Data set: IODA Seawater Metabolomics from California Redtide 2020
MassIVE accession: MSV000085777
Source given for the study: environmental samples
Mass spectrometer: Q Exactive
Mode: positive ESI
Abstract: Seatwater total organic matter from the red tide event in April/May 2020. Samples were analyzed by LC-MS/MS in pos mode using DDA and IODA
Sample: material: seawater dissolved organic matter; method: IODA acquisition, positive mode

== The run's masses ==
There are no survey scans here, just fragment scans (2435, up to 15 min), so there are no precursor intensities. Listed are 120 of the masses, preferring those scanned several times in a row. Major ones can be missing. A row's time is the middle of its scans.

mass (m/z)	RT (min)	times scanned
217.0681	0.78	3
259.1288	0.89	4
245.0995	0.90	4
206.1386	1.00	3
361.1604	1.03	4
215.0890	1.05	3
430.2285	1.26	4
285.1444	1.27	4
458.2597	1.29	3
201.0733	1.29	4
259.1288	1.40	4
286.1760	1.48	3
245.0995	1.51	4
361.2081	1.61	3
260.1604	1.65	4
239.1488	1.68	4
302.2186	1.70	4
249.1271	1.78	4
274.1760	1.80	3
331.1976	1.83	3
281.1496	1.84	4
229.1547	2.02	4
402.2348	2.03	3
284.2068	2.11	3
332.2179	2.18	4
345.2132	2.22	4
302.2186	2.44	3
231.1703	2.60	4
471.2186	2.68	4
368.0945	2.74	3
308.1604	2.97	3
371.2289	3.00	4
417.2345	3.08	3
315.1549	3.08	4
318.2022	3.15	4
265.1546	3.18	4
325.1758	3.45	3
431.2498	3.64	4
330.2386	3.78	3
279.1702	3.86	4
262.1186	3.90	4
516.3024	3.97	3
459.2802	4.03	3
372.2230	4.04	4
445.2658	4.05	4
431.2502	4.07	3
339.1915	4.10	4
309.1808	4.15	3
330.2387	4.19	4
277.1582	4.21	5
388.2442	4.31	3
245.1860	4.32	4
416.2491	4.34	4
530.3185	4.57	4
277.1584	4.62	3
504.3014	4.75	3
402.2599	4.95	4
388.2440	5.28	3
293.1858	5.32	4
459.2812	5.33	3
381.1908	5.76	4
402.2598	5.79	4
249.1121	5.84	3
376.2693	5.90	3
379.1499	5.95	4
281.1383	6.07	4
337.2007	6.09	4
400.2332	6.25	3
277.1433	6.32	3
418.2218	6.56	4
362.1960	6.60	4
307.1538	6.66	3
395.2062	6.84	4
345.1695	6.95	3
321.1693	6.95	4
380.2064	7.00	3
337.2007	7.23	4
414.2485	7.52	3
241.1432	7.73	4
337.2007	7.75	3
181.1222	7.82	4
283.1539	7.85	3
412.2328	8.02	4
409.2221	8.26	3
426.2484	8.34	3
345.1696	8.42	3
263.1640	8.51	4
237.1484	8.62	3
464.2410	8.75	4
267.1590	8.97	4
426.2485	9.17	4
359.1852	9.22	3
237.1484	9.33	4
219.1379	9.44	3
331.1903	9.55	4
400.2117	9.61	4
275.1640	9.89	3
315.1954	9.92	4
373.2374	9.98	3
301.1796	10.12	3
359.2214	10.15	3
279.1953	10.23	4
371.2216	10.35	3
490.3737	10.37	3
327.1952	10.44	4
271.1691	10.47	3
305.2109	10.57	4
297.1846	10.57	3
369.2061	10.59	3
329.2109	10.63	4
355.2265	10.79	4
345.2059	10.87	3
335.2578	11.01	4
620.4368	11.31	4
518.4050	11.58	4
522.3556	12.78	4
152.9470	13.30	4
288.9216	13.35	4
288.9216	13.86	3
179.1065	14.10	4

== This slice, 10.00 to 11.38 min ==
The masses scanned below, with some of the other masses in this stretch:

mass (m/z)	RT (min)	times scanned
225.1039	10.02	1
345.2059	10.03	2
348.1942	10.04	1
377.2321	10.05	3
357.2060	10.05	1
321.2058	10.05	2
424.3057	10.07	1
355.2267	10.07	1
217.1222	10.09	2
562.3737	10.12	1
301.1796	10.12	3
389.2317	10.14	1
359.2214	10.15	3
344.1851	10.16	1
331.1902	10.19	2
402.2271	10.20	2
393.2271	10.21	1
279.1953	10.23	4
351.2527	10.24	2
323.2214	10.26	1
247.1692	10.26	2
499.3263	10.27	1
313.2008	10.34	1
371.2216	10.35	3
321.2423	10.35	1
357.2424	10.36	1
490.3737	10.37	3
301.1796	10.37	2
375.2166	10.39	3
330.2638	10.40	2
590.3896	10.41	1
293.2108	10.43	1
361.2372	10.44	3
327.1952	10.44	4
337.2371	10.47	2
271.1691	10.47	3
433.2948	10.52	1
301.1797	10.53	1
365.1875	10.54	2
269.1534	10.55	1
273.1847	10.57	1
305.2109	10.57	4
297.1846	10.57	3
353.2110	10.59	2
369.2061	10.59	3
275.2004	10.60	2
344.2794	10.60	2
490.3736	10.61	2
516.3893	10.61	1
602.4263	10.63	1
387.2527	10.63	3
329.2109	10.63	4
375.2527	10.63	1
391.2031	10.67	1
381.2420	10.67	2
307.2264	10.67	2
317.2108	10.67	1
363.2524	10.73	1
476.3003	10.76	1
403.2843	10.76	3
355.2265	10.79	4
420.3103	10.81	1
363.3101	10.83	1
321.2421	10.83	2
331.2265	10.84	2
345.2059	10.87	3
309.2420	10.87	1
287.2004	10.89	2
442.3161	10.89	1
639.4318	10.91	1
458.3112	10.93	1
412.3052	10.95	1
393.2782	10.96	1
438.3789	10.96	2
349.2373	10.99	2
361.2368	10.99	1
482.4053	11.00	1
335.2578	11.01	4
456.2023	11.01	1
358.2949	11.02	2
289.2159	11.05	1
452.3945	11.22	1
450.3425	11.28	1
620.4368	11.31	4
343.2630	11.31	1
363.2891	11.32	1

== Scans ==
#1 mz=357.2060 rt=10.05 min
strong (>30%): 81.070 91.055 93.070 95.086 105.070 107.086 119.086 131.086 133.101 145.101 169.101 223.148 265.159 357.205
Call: Composition C22H29O4+; not identified further. Likely class: Prenol lipids.
Fragment ions:
  357.205 C22H29O4+ (precursor)
  265.159 C19H21O+
  223.148 C17H19+
  169.101 C13H13+
  119.086 C9H11+
  107.086 C8H11+
  105.070 C8H9+
  95.086 C7H11+
  93.070 C7H9+
  91.055 C7H7+
  81.070 C6H9+

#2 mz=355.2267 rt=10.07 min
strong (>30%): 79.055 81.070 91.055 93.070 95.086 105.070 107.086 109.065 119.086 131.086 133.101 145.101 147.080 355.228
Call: Composition C23H31O3+; not identified further.
Fragment ions:
  355.228 C23H31O3+ (precursor)
  147.080 C10H11O+
  119.086 C9H11+
  109.065 C7H9O+
  107.086 C8H11+
  105.070 C8H9+
  95.086 C7H11+
  93.070 C7H9+
  91.055 C7H7+
  81.070 C6H9+
  79.055 C6H7+

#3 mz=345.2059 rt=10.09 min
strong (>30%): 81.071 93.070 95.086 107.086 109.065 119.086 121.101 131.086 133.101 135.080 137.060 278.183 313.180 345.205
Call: Composition C21H29O4+; not identified further.
Fragment ions:
  345.205 C21H29O4+ (precursor)
  313.180 C20H25O3+
  137.060 C8H9O2+
  119.086 C9H11+
  109.065 C7H9O+
  107.086 C8H11+
  95.086 C7H11+
  93.070 C7H9+
  81.071 C6H9+

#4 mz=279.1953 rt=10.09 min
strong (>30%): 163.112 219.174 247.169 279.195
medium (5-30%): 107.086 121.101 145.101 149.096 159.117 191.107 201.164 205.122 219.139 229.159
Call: Composition C17H27O3+; not identified further.
Fragment ions:
  279.195 C17H27O3+ (precursor)
  247.169 C16H23O2+
  229.159 C16H21O+
  219.174 C15H23O+
  219.139 C14H19O2+
  205.122 C13H17O2+
  201.164 C15H21+
  191.107 C12H15O2+
  163.112 C11H15O+
  159.117 C12H15+
  107.086 C8H11+

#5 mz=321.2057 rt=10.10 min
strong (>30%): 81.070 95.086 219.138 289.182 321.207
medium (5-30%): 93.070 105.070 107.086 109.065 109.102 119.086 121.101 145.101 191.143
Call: Composition C19H29O4+; not identified further. This scan alone may not settle the call.
Fragment ions:
  321.207 C19H29O4+ (precursor)
  219.138 C14H19O2+
  191.143 C13H19O+
  119.086 C9H11+
  109.102 C8H13+
  109.065 C7H9O+
  107.086 C8H11+
  105.070 C8H9+
  95.086 C7H11+
  93.070 C7H9+
  81.070 C6H9+

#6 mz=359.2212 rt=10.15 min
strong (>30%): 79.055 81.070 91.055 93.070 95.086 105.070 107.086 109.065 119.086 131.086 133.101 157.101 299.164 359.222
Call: C22H31O4+; most likely C22H30O4 as [M+H]+. No structure assigned.
Possible structures for C22H30O4 [M+H]+ (probability):
  Canrenoic acid, CC12CCC(=O)C=C1C=CC1C2CCC2(C)C1CCC2(O)CCC(=O)O, p=0.24
  13-epi-13-J4-NeuroP, CCC1C(=O)C=CC1C=CC(O)CC=CCC=CCC=CCCC(=O)O, p=0.04
  something else, p=0.72
Fragment ions:
  359.222 C22H31O4+ (precursor)
  299.164 C19H23O3+
  157.101 C12H13+
  119.086 C9H11+
  109.065 C7H9O+
  107.086 C8H11+
  105.070 C8H9+
  95.086 C7H11+
  93.070 C7H9+
  91.055 C7H7+
  81.070 C6H9+
  79.055 C6H7+

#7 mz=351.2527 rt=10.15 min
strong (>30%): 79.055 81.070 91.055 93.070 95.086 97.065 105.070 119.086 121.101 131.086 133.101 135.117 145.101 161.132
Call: C21H35O4+; most likely C21H34O4 as [M+H]+. No structure assigned.
Fragment ions:
  161.132 C12H17+
  135.117 C10H15+
  119.086 C9H11+
  105.070 C8H9+
  97.065 C6H9O+
  95.086 C7H11+
  93.070 C7H9+
  91.055 C7H7+
  81.070 C6H9+
  79.055 C6H7+

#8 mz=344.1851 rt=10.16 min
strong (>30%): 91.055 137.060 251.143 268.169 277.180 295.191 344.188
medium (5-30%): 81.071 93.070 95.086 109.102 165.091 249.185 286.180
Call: Composition C20H26NO4+; not identified further.
Fragment ions:
  344.188 C20H26NO4+ (precursor)
  286.180 C18H24NO2+
  277.180 C17H25O3+
  268.169 C18H22NO+
  251.143 C18H19O+
  165.091 C10H13O2+
  137.060 C8H9O2+
  109.102 C8H13+
  95.086 C7H11+
  93.070 C7H9+
  91.055 C7H7+
  81.071 C6H9+

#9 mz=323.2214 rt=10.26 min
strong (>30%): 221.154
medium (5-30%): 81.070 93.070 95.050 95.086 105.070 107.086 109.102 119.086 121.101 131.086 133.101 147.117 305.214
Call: C19H31O4+; most likely C19H30O4 as [M+H]+. No structure assigned.
Fragment ions:
  221.154 C14H21O2+
  147.117 C11H15+
  119.086 C9H11+
  109.102 C8H13+
  107.086 C8H11+
  105.070 C8H9+
  95.086 C7H11+
  95.050 C6H7O+
  93.070 C7H9+
  81.070 C6H9+

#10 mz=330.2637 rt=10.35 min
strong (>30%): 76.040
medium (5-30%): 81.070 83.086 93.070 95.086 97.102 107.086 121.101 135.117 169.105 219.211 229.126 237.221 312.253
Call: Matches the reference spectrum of 3-hydroxyhexadecanoyl glycine. Formula C18H35NO4, ion [M+H]+, structure CCCCCCCCCCCCCC(O)CC(=O)NCC(=O)O. Branching and double-bond position are not determined by this spectrum. Compound class: Carboxylic acids and derivatives.
Fragment ions:
  312.253 C18H34NO3+
  237.221 C16H29O+
  219.211 C16H27+
  135.117 C10H15+
  107.086 C8H11+
  97.102 C7H13+
  95.086 C7H11+
  93.070 C7H9+
  83.086 C6H11+
  81.070 C6H9+
  76.040 C2H6NO2+

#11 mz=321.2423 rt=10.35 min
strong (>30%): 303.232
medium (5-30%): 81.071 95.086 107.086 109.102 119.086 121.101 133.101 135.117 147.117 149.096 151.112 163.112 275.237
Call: C20H33O3+; most likely C20H32O3 as [M+H]+. No structure assigned.
Possible structures for C20H32O3 [M+H]+ (probability):
  12,15-Epoxy-13,14-dimethyloctadeca-12,14,16-trienoic acid, CC=Cc1oc(CCCCCCCCCCC(=O)O)c(C)c1C, p=0.35
  6-Oxocativic acid, CC1=CC(=O)C2C(C)(C)CCCC2(C)C1CCC(C)CC(=O)O, p=0.06
  something else, p=0.59
Fragment ions:
  303.232 C20H31O2+
  275.237 C19H31O+
  163.112 C11H15O+
  151.112 C10H15O+
  147.117 C11H15+
  135.117 C10H15+
  119.086 C9H11+
  109.102 C8H13+
  107.086 C8H11+
  95.086 C7H11+
  81.071 C6H9+

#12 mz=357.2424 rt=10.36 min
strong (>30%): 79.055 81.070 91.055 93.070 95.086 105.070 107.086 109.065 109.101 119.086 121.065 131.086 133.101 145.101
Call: Composition C23H33O3+; not identified further.
Fragment ions:
  121.065 C8H9O+
  119.086 C9H11+
  109.101 C8H13+
  109.065 C7H9O+
  107.086 C8H11+
  105.070 C8H9+
  95.086 C7H11+
  93.070 C7H9+
  91.055 C7H7+
  81.070 C6H9+
  79.055 C6H7+

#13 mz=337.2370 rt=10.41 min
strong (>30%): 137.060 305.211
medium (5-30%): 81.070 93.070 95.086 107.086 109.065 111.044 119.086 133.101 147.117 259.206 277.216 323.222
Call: Composition C20H33O4+; not identified further.
Fragment ions:
  323.222 C19H31O4+
  305.211 C19H29O3+
  277.216 C18H29O2+
  259.206 C18H27O+
  147.117 C11H15+
  137.060 C8H9O2+
  119.086 C9H11+
  111.044 C6H7O2+
  109.065 C7H9O+
  107.086 C8H11+
  95.086 C7H11+
  93.070 C7H9+
  81.070 C6H9+

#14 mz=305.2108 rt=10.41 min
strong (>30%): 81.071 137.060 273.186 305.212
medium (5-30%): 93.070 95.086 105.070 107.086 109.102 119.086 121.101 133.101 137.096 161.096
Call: Composition C19H29O3+; not identified further.
Fragment ions:
  305.212 C19H29O3+ (precursor)
  273.186 C18H25O2+
  161.096 C11H13O+
  137.096 C9H13O+
  137.060 C8H9O2+
  119.086 C9H11+
  109.102 C8H13+
  107.086 C8H11+
  105.070 C8H9+
  95.086 C7H11+
  93.070 C7H9+
  81.071 C6H9+

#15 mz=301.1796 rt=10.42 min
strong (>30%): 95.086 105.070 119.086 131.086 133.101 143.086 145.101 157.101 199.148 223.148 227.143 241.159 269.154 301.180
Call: Composition C19H25O3+; not identified further.
Fragment ions:
  301.180 C19H25O3+ (precursor)
  269.154 C18H21O2+
  241.159 C17H21O+
  227.143 C16H19O+
  223.148 C17H19+
  199.148 C15H19+
  157.101 C12H13+
  143.086 C11H11+
  119.086 C9H11+
  105.070 C8H9+
  95.086 C7H11+

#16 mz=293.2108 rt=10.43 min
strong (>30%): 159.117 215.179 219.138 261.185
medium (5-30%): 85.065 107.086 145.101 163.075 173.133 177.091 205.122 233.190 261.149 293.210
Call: Composition C18H29O3+; not identified further.
Fragment ions:
  293.210 C18H29O3+ (precursor)
  261.185 C17H25O2+
  233.190 C16H25O+
  219.138 C14H19O2+
  215.179 C16H23+
  205.122 C13H17O2+
  177.091 C11H13O2+
  173.133 C13H17+
  163.075 C10H11O2+
  159.117 C12H15+
  107.086 C8H11+
  85.065 C5H9O+

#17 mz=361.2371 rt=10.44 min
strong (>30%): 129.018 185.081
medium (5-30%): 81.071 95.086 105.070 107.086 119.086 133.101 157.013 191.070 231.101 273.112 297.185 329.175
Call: Composition C22H33O4+; not identified further.
Fragment ions:
  297.185 C20H25O2+
  231.101 C14H15O3+
  191.070 C11H11O3+
  185.081 C9H13O4+
  129.018 C5H5O4+
  119.086 C9H11+
  107.086 C8H11+
  105.070 C8H9+
  95.086 C7H11+
  81.071 C6H9+

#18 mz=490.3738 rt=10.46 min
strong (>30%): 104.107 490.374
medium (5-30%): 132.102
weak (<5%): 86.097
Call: Likely LDGCC 16:0, CCCCCCCCCCCCCCCC(=O)OCC(O)COC(OCC[N+](C)(C)C)C(=O)[O-] or a close isomer (C26H51NO7, [M+H]+).
Fragment ions:
  490.374 C26H52NO7+ (precursor)
  132.102 C6H14NO2+
  104.107 C5H14NO+

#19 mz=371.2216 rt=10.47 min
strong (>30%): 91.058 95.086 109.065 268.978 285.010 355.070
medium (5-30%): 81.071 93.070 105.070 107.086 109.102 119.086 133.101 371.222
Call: Composition C23H31O4+; not identified further.
Fragment ions:
  371.222 C23H31O4+ (precursor)
  119.086 C9H11+
  109.102 C8H13+
  109.065 C7H9O+
  107.086 C8H11+
  105.070 C8H9+
  95.086 C7H11+
  93.070 C7H9+
  81.071 C6H9+

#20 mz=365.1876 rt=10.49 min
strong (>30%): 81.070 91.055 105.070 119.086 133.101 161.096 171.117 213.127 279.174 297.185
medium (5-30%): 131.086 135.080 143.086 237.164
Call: Ranked ion formulas (unconfirmed): C20H30O4P+, score 0.80; C21H30ClO3+, score 0.15. The first would be C20H29O4P as [M+H]+. Under C20H30O4P+: fragments: 279.174 C20H23O+, 237.164 C18H21+, 213.127 C15H17O+, 171.117 C13H15+, 161.096 C11H13O+, 143.086 C11H11+, 119.086 C9H11+, 105.070 C8H9+, 91.055 C7H7+, 81.070 C6H9+. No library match.

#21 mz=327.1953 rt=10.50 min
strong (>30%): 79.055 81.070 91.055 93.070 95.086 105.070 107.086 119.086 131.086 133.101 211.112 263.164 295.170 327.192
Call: Neutral losses: CH4O to 295.170. Ranked ion formulas (unconfirmed): C21H27O3+, score 0.80. Under C21H27O3+: fragment formulas: 295.170 C20H23O2+, 263.164 C16H23O3+, 211.112 C15H15O+, 119.086 C9H11+, 107.086 C8H11+, 105.070 C8H9+, 95.086 C7H11+, 93.070 C7H9+, 91.055 C7H7+, 81.070 C6H9+, 79.055 C6H7+. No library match. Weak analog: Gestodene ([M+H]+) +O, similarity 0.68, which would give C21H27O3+.

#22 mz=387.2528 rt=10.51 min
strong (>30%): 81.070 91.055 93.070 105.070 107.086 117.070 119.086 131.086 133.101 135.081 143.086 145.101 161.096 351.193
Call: Composition C24H35O4+; not identified further.
Fragment ions:
  161.096 C11H13O+
  143.086 C11H11+
  119.086 C9H11+
  117.070 C9H9+
  107.086 C8H11+
  105.070 C8H9+
  93.070 C7H9+
  91.055 C7H7+
  81.070 C6H9+

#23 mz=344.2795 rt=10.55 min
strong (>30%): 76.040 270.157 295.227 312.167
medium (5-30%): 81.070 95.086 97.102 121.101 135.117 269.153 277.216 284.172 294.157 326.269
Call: Composition C19H38NO4+; not identified further. Much of the strong signal is not assigned to this ion.

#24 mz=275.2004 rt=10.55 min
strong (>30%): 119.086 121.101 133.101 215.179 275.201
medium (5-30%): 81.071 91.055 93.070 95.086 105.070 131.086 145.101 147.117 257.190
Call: Composition C18H27O2+; not identified further.
Fragment ions:
  275.201 C18H27O2+ (precursor)
  257.190 C18H25O+
  215.179 C16H23+
  147.117 C11H15+
  119.086 C9H11+
  105.070 C8H9+
  95.086 C7H11+
  93.070 C7H9+
  91.055 C7H7+
  81.071 C6H9+

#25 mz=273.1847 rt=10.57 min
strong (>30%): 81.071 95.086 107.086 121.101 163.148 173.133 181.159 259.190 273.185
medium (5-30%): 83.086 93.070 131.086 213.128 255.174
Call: Composition C18H25O2+; not identified further.
Fragment ions:
  273.185 C18H25O2+ (precursor)
  255.174 C18H23O+
  213.128 C15H17O+
  181.159 C12H21O+
  173.133 C13H17+
  163.148 C12H19+
  107.086 C8H11+
  95.086 C7H11+
  93.070 C7H9+
  83.086 C6H11+
  81.071 C6H9+

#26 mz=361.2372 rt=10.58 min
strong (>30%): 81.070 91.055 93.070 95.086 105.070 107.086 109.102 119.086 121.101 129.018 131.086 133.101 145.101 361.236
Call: C22H33O4+; most likely C22H32O4 as [M+H]+. No structure assigned.
Possible structures for C22H32O4 [M+H]+ (probability):
  Iloprost, CC#CCC(C)C(O)C=CC1C(O)CC2CC(=CCCCC(=O)O)CC21, p=0.16
  something else, p=0.84
Fragment ions:
  361.236 C22H33O4+ (precursor)
  129.018 C5H5O4+
  119.086 C9H11+
  109.102 C8H13+
  107.086 C8H11+
  105.070 C8H9+
  95.086 C7H11+
  93.070 C7H9+
  91.055 C7H7+
  81.070 C6H9+

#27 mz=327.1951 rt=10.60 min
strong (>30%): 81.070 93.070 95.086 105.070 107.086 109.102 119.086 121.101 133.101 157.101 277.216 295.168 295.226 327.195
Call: Ion formula probably C21H27O3+.
Fragment ions:
  327.195 C21H27O3+ (precursor)
  157.101 C12H13+
  119.086 C9H11+
  109.102 C8H13+
  107.086 C8H11+
  105.070 C8H9+
  95.086 C7H11+
  93.070 C7H9+
  81.070 C6H9+

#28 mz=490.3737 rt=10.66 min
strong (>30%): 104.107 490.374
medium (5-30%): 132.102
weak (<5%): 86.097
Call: Likely LDGCC 16:0, CCCCCCCCCCCCCCCC(=O)OCC(O)COC(OCC[N+](C)(C)C)C(=O)[O-] or a close isomer (C26H51NO7, [M+H]+).
Fragment ions:
  490.374 C26H52NO7+ (precursor)
  132.102 C6H14NO2+
  104.107 C5H14NO+

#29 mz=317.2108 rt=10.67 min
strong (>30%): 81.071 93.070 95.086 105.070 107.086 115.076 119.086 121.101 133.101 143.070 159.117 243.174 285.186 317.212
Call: Composition C20H29O3+; not identified further.
Fragment ions:
  317.212 C20H29O3+ (precursor)
  243.174 C17H23O+
  159.117 C12H15+
  143.070 C7H11O3+
  119.086 C9H11+
  115.076 C6H11O2+
  107.086 C8H11+
  105.070 C8H9+
  95.086 C7H11+
  93.070 C7H9+
  81.071 C6H9+

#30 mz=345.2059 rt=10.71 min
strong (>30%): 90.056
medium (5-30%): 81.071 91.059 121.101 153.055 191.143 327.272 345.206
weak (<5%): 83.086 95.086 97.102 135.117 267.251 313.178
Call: Composition C21H29O4+; not identified further. This scan alone may not settle the call. Much of the strong signal is not assigned to this ion.

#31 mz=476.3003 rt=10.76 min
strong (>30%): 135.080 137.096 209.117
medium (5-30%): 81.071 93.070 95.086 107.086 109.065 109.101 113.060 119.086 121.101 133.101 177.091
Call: Ion formula probably C27H42NO6+.
Fragment ions:
  209.117 C12H17O3+
  177.091 C11H13O2+
  137.096 C9H13O+
  119.086 C9H11+
  113.060 C6H9O2+
  109.101 C8H13+
  109.065 C7H9O+
  107.086 C8H11+
  95.086 C7H11+
  93.070 C7H9+
  81.071 C6H9+

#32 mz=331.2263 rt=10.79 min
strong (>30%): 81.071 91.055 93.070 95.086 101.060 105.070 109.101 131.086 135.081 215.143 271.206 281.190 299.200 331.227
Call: Tentatively CCCCCC=CC=C1C=CC(=O)C1CC=CCCCC(=O)OC or a related isomer (C21H30O3, [M+H]+).
Possible structures for C21H30O3 [M+H]+ (probability):
  CCCCCC=CC=C1C=CC(=O)C1CC=CCCCC(=O)OC, p=0.13
  something else, p=0.87
Fragment ions:
  331.227 C21H31O3+ (precursor)
  299.200 C20H27O2+
  281.190 C20H25O+
  271.206 C19H27O+
  215.143 C15H19O+
  109.101 C8H13+
  105.070 C8H9+
  101.060 C5H9O2+
  95.086 C7H11+
  93.070 C7H9+
  91.055 C7H7+
  81.071 C6H9+

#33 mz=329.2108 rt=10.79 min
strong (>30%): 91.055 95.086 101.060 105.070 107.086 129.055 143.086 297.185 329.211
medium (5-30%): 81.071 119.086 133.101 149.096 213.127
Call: Tentatively the lipid FA 20:7;O methyl ester (C21H28O3, [M+H]+).
Fragment ions:
  329.211 C21H29O3+ (precursor)
  297.185 C20H25O2+
  213.127 C15H17O+
  143.086 C11H11+
  129.055 C6H9O3+
  119.086 C9H11+
  107.086 C8H11+
  105.070 C8H9+
  101.060 C5H9O2+
  95.086 C7H11+
  91.055 C7H7+
  81.071 C6H9+

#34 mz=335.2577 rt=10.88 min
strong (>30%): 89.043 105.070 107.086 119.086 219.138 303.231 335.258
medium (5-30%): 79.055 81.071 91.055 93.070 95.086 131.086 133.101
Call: C21H35O3+; most likely C21H34O3 as [M+H]+. No structure assigned.
Fragment ions:
  335.258 C21H35O3+ (precursor)
  303.231 C20H31O2+
  219.138 C14H19O2+
  119.086 C9H11+
  107.086 C8H11+
  105.070 C8H9+
  95.086 C7H11+
  93.070 C7H9+
  91.055 C7H7+
  81.071 C6H9+
  79.055 C6H7+

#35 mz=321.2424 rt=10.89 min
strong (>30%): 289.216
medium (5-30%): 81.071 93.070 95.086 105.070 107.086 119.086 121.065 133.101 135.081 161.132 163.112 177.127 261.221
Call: C20H33O3+; most likely C20H32O3 as [M+H]+. No structure assigned.
Fragment ions:
  289.216 C19H29O2+
  261.221 C18H29O+
  177.127 C12H17O+
  163.112 C11H15O+
  161.132 C12H17+
  121.065 C8H9O+
  119.086 C9H11+
  107.086 C8H11+
  105.070 C8H9+
  95.086 C7H11+
  93.070 C7H9+
  81.071 C6H9+

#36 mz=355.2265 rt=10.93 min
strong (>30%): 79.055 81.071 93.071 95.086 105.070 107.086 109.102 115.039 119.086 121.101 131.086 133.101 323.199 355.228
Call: Composition C23H31O3+; not identified further.
Fragment ions:
  355.228 C23H31O3+ (precursor)
  119.086 C9H11+
  115.039 C5H7O3+
  109.102 C8H13+
  107.086 C8H11+
  105.070 C8H9+
  95.086 C7H11+
  93.071 C7H9+
  81.071 C6H9+
  79.055 C6H7+

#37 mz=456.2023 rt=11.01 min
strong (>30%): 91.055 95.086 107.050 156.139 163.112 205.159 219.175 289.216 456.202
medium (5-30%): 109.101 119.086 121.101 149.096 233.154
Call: Low-mass fragments fit 163.112 C11H15O+, 156.139 C9H18NO+, 119.086 C9H11+, 109.101 C8H13+, 107.050 C7H7O+. Ranked ion formulas (unconfirmed): C25H30NO7+, score 0.12. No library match.

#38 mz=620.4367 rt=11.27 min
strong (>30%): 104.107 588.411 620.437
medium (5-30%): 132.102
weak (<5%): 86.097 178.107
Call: Neutral losses: CH4O to 588.411. Ranked ion formulas (unconfirmed): C32H62NO10+, score 0.76. Under C32H62NO10+: peaks explained: 588.411 C31H58NO9+, 178.107 C7H16NO4+. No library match.

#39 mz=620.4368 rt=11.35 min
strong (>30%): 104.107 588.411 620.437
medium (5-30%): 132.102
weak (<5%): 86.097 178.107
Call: Neutral losses: CH4O to 588.411. Low-mass fragments fit 132.102 C6H14NO2+, 104.107 C5H14NO+. Often a marker: 104.107 (choline); isomers are possible. Ranked ion formulas (unconfirmed): C32H62NO10+, score 0.71. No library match.

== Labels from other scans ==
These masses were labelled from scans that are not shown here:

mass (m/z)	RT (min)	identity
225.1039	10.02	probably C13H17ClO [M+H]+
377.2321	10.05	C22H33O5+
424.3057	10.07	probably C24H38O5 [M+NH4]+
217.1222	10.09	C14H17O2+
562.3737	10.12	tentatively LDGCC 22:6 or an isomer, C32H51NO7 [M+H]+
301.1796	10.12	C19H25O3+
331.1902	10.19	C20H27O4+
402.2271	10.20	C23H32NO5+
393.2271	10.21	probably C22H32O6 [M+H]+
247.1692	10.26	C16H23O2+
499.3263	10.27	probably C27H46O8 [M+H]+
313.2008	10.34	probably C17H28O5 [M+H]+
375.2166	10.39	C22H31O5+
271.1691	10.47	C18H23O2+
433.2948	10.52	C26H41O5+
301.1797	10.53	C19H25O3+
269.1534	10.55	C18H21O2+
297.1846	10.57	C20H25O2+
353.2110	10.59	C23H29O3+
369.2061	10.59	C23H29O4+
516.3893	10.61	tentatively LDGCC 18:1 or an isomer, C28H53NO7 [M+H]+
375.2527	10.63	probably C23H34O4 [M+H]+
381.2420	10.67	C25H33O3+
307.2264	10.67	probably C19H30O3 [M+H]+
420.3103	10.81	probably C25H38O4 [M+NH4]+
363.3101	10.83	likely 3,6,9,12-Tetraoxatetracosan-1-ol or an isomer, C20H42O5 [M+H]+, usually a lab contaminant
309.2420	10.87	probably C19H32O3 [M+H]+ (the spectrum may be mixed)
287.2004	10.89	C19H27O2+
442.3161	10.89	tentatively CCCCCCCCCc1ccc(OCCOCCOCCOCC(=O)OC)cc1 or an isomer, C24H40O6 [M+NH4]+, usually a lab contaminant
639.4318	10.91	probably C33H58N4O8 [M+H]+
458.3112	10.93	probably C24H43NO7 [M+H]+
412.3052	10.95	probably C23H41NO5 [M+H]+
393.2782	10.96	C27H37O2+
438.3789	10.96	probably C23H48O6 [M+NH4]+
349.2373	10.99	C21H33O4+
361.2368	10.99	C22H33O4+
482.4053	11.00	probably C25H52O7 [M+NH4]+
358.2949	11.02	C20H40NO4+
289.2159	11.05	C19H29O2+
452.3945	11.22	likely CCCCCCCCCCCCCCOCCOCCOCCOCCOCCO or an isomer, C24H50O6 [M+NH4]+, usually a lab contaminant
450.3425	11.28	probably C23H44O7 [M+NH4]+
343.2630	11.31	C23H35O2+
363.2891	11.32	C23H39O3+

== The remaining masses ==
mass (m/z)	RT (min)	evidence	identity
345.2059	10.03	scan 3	C21H29O4+
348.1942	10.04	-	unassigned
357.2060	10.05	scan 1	C22H29O4+
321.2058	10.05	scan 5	probably C19H29O4+
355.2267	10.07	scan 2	C23H31O3+
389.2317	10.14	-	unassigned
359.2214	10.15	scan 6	probably C22H30O4 [M+H]+
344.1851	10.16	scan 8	C20H26NO4+
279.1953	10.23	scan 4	C17H27O3+
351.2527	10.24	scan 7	probably C21H34O4 [M+H]+
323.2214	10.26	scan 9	probably C19H30O4 [M+H]+
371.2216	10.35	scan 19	C23H31O4+
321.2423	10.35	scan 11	probably C20H32O3 [M+H]+
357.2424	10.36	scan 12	C23H33O3+
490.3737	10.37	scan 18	likely LDGCC 16:0 or an isomer, C26H51NO7 [M+H]+
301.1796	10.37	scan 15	C19H25O3+
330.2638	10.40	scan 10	putatively 3-hydroxyhexadecanoyl glycine or an isomer, C18H35NO4 [M+H]+
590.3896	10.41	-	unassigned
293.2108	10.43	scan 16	C18H29O3+
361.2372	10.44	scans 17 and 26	probably C22H32O4 [M+H]+
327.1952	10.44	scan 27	tentatively C21H27O3+
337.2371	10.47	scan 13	C20H33O4+
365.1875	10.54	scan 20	unassigned
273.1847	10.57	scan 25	C18H25O2+
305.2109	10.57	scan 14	C19H29O3+
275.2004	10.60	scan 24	C18H27O2+
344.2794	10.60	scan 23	probably C19H38NO4+ (the spectrum may be mixed)
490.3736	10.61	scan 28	likely LDGCC 16:0 or an isomer, C26H51NO7 [M+H]+
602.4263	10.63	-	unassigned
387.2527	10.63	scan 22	C24H35O4+
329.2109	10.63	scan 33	tentatively FA 20:7;O methyl ester, C21H28O3 [M+H]+
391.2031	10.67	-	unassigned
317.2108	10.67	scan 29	C20H29O3+
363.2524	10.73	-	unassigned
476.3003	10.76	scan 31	tentatively C27H42NO6+
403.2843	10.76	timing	probably [M+H]+ of the molecule that gives 420.3103 (C25H38O4)
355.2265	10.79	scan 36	C23H31O3+
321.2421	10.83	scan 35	probably C20H32O3 [M+H]+
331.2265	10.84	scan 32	tentatively CCCCCC=CC=C1C=CC(=O)C1CC=CCCCC(=O)OC or an isomer, C21H30O3 [M+H]+
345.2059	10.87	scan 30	probably C21H29O4+ (the spectrum may be mixed)
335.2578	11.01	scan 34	probably C21H34O3 [M+H]+
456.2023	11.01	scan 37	unassigned
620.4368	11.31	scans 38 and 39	unassigned

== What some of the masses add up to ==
- At 10.81 min, 2 masses probably come from one molecule, C25H38O4: 420.3103 [M+NH4]+ and 403.2843 [M+H]+.